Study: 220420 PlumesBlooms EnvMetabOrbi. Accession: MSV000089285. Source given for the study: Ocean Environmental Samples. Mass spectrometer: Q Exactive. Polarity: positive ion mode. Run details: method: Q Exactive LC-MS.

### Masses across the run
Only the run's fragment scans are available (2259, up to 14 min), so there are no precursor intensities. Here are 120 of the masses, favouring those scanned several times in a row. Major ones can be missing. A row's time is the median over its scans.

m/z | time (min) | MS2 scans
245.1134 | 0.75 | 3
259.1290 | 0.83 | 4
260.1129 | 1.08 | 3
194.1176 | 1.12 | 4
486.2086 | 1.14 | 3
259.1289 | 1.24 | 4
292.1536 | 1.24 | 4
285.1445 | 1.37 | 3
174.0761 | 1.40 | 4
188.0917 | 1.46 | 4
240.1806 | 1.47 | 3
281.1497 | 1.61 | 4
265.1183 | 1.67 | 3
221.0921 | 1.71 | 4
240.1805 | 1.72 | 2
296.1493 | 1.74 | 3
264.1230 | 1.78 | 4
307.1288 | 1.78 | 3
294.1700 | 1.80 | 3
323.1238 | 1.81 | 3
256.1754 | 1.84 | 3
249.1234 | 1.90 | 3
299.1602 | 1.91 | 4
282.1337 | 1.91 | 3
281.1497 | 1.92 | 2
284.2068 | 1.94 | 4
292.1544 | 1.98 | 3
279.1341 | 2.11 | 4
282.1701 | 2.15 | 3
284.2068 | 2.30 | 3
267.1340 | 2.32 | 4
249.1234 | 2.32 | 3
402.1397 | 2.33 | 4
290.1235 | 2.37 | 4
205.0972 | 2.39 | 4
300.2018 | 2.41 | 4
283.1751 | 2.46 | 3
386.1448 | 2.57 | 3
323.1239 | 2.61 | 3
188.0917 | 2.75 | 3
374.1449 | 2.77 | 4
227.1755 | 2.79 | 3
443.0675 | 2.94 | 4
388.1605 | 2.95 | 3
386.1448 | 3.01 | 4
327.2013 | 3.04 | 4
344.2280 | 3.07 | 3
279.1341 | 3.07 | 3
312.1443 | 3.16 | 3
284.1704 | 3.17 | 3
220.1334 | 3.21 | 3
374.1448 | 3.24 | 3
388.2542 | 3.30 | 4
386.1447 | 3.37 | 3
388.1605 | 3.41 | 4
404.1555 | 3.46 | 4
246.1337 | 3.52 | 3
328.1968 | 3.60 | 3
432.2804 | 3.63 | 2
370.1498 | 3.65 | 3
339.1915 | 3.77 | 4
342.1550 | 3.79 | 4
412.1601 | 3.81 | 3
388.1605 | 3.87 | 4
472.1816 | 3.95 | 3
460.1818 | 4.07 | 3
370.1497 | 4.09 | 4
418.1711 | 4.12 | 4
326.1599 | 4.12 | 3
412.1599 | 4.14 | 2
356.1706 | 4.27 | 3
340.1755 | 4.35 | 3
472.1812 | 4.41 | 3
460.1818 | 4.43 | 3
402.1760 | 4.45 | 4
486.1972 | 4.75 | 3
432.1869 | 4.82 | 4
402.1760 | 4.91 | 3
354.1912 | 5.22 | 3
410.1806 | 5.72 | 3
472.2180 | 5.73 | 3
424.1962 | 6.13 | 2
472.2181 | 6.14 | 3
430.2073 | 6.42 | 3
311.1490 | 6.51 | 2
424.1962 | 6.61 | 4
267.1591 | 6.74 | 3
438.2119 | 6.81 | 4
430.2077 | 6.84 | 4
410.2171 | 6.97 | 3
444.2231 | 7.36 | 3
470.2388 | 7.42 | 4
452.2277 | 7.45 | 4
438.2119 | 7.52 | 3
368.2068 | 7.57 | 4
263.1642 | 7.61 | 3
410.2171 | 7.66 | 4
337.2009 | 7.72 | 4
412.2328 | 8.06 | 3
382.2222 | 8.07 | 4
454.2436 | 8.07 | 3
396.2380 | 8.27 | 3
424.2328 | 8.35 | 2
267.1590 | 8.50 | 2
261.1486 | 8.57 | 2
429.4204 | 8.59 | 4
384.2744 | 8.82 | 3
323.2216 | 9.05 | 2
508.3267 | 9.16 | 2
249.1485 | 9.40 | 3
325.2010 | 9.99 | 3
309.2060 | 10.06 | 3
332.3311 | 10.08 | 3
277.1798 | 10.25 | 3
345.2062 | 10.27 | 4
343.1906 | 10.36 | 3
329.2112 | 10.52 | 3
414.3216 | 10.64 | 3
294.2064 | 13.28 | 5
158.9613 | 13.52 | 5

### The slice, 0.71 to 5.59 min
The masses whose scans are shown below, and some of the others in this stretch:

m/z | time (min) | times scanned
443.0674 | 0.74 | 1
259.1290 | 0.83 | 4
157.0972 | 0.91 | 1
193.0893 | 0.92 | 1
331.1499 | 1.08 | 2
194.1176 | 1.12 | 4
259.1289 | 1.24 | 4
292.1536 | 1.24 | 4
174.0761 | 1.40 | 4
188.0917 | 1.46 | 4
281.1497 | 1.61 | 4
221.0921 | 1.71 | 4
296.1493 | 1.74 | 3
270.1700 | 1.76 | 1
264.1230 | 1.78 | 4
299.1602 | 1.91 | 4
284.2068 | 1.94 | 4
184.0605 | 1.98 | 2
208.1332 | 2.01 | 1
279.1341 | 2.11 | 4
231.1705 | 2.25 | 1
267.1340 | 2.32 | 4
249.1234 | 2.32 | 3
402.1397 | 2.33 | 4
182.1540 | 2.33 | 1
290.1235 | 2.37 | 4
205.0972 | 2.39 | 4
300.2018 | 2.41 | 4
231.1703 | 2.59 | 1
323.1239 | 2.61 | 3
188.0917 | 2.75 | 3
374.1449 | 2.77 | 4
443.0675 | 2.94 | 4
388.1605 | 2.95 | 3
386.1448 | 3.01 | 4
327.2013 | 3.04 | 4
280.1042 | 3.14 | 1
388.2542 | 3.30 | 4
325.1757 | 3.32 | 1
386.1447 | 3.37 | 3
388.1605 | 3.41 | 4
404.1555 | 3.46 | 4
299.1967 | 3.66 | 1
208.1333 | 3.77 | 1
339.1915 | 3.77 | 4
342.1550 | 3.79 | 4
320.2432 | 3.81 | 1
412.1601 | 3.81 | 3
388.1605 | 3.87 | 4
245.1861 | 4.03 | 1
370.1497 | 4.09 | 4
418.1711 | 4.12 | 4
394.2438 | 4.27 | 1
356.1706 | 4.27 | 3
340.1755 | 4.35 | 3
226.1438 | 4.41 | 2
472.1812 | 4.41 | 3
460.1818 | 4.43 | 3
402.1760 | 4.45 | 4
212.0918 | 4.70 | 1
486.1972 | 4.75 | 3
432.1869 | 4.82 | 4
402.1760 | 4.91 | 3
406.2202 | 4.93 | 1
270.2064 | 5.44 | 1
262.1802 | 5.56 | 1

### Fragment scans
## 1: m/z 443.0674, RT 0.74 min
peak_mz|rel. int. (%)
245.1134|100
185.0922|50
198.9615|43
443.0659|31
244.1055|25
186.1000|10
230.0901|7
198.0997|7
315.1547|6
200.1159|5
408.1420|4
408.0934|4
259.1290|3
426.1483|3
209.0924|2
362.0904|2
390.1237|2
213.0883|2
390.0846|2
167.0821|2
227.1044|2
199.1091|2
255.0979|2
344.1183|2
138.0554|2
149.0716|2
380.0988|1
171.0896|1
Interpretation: Candidate ion formulas, none certain: C18H20ClN2O7S+, score 0.43. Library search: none.

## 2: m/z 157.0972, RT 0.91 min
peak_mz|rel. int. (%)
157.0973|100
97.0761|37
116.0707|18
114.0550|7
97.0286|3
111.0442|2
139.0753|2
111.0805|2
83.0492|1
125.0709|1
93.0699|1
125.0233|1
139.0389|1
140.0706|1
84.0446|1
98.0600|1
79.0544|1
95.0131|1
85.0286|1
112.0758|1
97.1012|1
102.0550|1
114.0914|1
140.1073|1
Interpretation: Ion formula C7H13N2O2+; adduct and structure open. Estimated probability 1.00.

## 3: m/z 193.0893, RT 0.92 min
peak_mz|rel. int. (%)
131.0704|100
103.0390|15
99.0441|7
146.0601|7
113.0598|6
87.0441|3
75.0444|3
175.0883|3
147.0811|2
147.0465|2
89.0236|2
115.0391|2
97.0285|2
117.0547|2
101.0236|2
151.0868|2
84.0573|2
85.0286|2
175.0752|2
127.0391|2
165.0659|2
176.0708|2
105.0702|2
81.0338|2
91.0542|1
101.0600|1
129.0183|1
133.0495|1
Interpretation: Best ion formula, uncertain: C8H17O3S+. Estimated probability 0.90.
Candidates for C8H17O3S [M]+, with the chance of each: COC(=O)C(O)CCC[S+](C)C (in silico) (0.12) | COC(=O)C(CC[S+](C)C)OC (in silico) (0.03) | not listed (0.85)

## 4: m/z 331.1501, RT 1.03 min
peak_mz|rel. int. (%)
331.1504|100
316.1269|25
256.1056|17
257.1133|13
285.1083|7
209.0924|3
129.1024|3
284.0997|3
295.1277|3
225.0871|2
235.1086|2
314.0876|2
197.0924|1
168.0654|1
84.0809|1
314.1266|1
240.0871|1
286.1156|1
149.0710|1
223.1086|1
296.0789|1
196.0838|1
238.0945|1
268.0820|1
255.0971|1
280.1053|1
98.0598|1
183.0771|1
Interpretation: C14H23N2O7+; most likely C14H22N2O7 as [M+H]+. No structure assigned. Estimated probability 0.97. Class: Carboxylic acids and derivatives.

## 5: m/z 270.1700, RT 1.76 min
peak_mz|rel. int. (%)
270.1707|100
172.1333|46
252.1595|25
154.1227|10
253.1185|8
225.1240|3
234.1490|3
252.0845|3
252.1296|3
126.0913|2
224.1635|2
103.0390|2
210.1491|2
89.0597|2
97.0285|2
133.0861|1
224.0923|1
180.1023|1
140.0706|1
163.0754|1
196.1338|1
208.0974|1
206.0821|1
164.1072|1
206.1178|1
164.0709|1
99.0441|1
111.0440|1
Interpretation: C14H24NO4+; most likely C14H23NO4 as [M+H]+. No structure assigned. Estimated probability 0.83.

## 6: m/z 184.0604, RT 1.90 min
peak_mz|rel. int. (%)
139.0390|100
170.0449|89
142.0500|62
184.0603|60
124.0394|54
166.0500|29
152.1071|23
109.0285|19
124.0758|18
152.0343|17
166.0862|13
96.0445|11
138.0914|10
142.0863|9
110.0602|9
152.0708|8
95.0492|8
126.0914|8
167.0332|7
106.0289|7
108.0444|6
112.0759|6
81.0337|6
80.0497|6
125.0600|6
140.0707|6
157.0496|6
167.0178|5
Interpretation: C8H10NO4+; most likely C8H9NO4 as [M+H]+. No structure assigned. Estimated probability 0.89. Class: Pyridines and derivatives.
Candidates for C8H9NO4 [M+H]+, with the chance of each: methyl 5-(dihydroxymethyl)pyridine-2-carboxylate, COC(=O)c1ccc(C(O)O)cn1 (0.15) | not listed (0.85)

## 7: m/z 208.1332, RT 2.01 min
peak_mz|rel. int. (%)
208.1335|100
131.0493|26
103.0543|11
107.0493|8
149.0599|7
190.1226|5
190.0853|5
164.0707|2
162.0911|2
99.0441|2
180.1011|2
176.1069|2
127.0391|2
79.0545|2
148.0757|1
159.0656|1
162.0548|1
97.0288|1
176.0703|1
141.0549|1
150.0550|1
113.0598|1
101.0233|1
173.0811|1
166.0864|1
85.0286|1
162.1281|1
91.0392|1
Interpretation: Ion formula C12H18NO2+; adduct and structure open. Estimated probability 1.00.

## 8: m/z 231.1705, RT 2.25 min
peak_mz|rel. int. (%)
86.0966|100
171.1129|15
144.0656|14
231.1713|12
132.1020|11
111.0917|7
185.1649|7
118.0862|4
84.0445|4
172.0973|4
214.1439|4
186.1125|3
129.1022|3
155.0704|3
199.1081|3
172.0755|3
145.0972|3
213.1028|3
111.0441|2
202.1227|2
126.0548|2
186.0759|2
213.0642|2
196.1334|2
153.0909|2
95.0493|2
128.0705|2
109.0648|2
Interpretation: C11H23N2O3+; most likely C11H22N2O3 as [M+H]+. No structure assigned. Estimated probability 0.99. Class: Carboxylic acids and derivatives.

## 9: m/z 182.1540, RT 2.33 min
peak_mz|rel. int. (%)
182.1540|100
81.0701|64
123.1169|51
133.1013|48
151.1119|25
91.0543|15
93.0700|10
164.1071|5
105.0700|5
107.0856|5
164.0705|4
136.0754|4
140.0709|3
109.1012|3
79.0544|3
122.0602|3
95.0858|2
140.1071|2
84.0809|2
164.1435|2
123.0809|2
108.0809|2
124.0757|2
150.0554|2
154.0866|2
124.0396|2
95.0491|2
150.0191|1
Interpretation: Ion formula C11H20NO+; adduct and structure open. Estimated probability 1.00.

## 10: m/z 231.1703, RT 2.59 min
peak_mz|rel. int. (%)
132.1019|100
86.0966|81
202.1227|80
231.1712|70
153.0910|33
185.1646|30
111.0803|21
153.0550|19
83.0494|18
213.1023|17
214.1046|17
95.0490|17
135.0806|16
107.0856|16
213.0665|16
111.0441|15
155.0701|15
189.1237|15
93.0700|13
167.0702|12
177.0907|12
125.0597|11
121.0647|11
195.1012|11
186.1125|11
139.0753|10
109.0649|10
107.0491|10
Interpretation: C11H23N2O3+; most likely C11H22N2O3 as [M+H]+. No structure assigned. Estimated probability 0.95.

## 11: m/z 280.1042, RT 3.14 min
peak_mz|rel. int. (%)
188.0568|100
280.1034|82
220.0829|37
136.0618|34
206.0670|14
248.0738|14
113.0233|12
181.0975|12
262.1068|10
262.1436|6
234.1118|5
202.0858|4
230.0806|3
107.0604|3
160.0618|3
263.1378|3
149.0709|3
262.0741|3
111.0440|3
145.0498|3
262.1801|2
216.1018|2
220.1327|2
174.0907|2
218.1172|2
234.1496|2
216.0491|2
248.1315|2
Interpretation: C11H14N5O4+; most likely C11H13N5O4 as [M+H]+. No structure assigned. Estimated probability 0.96. Class: Carboxylic acids and derivatives.
Candidates for C11H13N5O4 [M+H]+, with the chance of each: COC(=O)CC(Nc1ncnc2nc[nH]c12)C(=O)OC (in silico) (0.17) | not listed (0.83)

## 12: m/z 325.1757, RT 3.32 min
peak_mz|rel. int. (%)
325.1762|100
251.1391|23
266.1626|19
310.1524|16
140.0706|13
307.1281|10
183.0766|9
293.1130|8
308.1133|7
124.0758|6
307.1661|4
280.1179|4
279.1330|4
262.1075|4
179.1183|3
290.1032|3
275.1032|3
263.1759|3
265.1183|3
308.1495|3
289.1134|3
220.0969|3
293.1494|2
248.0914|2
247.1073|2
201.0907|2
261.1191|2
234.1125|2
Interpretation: Best ion formula, uncertain: C16H25N2O5+. Estimated probability 0.69.

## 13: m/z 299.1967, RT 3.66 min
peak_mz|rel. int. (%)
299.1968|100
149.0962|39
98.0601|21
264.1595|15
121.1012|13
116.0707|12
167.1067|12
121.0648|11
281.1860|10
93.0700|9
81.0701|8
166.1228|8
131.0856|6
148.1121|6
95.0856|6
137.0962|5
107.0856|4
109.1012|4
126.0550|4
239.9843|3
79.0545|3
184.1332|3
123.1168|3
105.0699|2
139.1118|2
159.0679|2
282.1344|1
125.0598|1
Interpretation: Best ion formula, uncertain: C15H27N2O4+. Another ion of the same compound would help confirm this. Estimated probability 0.68.

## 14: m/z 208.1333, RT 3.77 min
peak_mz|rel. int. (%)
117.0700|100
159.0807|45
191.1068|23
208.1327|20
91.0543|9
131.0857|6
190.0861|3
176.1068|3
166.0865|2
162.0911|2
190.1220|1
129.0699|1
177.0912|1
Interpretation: Ion formula C12H18NO2+; adduct and structure open. Estimated probability 0.99.

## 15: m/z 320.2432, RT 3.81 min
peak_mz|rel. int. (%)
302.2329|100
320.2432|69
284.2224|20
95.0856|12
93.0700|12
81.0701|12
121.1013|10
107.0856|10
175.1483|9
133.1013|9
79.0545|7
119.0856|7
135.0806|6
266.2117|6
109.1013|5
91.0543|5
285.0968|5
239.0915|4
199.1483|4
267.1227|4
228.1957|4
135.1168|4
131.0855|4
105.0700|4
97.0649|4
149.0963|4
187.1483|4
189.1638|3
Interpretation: C16H34NO5+; most likely C16H33NO5 as [M+H]+. No structure assigned. Estimated probability 0.99.

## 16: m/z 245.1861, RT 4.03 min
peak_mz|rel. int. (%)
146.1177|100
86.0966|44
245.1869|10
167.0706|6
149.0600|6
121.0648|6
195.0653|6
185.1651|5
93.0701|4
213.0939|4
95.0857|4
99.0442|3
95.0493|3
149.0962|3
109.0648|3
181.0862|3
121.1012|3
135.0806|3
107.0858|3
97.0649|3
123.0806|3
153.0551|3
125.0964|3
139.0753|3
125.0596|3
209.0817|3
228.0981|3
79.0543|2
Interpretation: C12H25N2O3+; most likely C12H24N2O3 as [M+H]+. No structure assigned. Estimated probability 0.93. Class: Carboxylic acids and derivatives.
Candidates for C12H24N2O3 [M+H]+, with the chance of each: COC(=O)C(CC(C)C)NC(=O)C(N)C(C)C (0.12) | not listed (0.88)

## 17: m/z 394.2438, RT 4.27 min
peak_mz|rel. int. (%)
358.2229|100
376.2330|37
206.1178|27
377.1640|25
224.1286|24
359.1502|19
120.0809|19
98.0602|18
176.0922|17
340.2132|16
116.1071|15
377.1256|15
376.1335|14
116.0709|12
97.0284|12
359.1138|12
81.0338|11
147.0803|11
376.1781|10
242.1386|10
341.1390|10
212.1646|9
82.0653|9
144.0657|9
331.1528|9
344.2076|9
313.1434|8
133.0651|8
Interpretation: C18H36NO8+; most likely C18H35NO8 as [M+H]+. No structure assigned. Estimated probability 0.94.

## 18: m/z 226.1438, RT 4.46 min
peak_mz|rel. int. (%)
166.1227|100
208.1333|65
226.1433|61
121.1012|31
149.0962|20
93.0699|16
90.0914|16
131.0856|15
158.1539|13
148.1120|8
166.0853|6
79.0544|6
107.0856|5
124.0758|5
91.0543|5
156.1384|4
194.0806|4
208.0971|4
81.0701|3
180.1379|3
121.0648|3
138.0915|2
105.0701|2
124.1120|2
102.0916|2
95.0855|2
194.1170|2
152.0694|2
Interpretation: Ion formula C12H20NO3+; adduct and structure open. Estimated probability 0.99.

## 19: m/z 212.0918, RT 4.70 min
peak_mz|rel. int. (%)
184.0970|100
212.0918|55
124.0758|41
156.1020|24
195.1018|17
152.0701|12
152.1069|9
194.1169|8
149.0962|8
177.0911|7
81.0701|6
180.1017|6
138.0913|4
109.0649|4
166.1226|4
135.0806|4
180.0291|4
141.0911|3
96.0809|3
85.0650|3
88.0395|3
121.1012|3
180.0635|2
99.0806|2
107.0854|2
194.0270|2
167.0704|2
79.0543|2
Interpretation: Ion formula C10H14NO4+; adduct and structure open. Estimated probability 0.99.

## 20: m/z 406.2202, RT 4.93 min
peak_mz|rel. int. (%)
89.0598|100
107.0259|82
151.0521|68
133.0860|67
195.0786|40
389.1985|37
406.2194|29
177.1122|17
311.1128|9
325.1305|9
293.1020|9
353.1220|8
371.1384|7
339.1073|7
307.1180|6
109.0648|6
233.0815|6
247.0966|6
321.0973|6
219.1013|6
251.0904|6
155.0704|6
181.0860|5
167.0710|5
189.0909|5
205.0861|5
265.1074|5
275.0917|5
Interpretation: C16H37ClNO8+; most likely C16H33ClO8 as [M+NH4]+. No structure assigned. Estimated probability 0.97. Class: Organooxygen compounds.
Candidates for C16H33ClO8 [M+NH4]+, with the chance of each: OCCOCCOCCOCCOCCOCCOCCOCCCl (0.47) | not listed (0.53)

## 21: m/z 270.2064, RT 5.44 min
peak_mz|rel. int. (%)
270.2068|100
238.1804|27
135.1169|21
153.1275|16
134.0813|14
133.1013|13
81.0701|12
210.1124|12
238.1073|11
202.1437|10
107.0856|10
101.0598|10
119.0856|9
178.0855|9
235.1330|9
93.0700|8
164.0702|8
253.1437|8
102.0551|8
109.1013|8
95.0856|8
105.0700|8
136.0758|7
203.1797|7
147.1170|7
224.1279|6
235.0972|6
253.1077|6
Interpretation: Precursor loses CH4O to 238.1804, C5H8 to 202.1437. Best ion formula, uncertain: C15H28NO3+. Estimated probability 0.82.

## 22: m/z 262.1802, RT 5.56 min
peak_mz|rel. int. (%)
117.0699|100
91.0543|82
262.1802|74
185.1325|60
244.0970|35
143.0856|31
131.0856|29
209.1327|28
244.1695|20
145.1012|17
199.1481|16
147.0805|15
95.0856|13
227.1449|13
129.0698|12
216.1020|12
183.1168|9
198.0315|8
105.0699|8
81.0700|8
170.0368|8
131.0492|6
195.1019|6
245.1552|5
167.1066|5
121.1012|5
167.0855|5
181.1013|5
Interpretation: Ion formula C16H24NO2+; adduct and structure open. Estimated probability 1.00.

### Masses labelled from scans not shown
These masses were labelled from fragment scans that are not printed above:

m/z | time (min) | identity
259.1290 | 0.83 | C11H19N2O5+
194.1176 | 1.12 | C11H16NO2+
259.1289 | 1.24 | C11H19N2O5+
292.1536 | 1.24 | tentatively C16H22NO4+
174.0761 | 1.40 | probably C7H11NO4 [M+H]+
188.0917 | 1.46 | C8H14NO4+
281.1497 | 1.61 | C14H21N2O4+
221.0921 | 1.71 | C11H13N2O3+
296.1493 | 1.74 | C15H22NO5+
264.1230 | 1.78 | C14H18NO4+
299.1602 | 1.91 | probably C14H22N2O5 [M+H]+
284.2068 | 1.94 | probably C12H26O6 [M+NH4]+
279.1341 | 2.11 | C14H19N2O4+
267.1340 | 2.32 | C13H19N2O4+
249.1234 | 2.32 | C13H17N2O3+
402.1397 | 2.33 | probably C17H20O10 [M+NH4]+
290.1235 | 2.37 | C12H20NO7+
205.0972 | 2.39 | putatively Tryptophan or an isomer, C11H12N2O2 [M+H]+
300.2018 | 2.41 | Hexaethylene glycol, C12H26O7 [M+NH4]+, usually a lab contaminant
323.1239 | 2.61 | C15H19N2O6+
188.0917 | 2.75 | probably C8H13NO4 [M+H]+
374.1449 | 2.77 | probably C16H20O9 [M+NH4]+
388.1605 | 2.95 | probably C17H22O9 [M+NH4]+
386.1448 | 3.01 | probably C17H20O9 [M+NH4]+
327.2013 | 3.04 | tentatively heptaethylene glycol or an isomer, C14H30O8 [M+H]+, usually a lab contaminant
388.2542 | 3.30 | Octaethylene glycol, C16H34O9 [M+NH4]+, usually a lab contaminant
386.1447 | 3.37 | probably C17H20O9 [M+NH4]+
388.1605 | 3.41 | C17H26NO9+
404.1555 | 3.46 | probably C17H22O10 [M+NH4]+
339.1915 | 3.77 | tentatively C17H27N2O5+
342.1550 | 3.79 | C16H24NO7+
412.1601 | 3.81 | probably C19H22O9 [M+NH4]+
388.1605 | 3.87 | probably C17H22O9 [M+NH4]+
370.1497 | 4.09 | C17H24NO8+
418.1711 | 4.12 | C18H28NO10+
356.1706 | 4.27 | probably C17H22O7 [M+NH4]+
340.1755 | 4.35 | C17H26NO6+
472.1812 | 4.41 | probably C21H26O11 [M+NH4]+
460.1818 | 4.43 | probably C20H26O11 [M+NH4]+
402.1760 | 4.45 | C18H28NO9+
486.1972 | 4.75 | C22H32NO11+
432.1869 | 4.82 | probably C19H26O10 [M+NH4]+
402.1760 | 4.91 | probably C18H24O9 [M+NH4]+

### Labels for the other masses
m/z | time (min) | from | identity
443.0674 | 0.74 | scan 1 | unassigned
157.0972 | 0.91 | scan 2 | C7H13N2O2+
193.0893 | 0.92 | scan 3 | tentatively C8H17O3S+
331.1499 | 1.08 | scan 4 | probably C14H22N2O7 [M+H]+
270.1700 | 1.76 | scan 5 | probably C14H23NO4 [M+H]+
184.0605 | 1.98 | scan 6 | probably C8H9NO4 [M+H]+
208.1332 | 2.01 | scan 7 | C12H18NO2+
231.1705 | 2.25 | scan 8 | probably C11H22N2O3 [M+H]+
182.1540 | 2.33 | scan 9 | C11H20NO+
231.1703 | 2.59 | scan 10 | probably C11H22N2O3 [M+H]+
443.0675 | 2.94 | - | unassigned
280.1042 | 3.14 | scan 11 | probably C11H13N5O4 [M+H]+
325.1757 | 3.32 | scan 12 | tentatively C16H25N2O5+
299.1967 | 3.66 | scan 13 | tentatively C15H27N2O4+
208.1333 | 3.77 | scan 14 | C12H18NO2+
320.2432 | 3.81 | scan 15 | probably C16H33NO5 [M+H]+
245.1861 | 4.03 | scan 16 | probably C12H24N2O3 [M+H]+
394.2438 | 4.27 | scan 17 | probably C18H35NO8 [M+H]+
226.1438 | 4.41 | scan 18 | C12H20NO3+
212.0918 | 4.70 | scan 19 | C10H14NO4+
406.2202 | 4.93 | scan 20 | probably C16H33ClO8 [M+NH4]+
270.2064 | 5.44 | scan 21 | tentatively C15H28NO3+
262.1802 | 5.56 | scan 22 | C16H24NO2+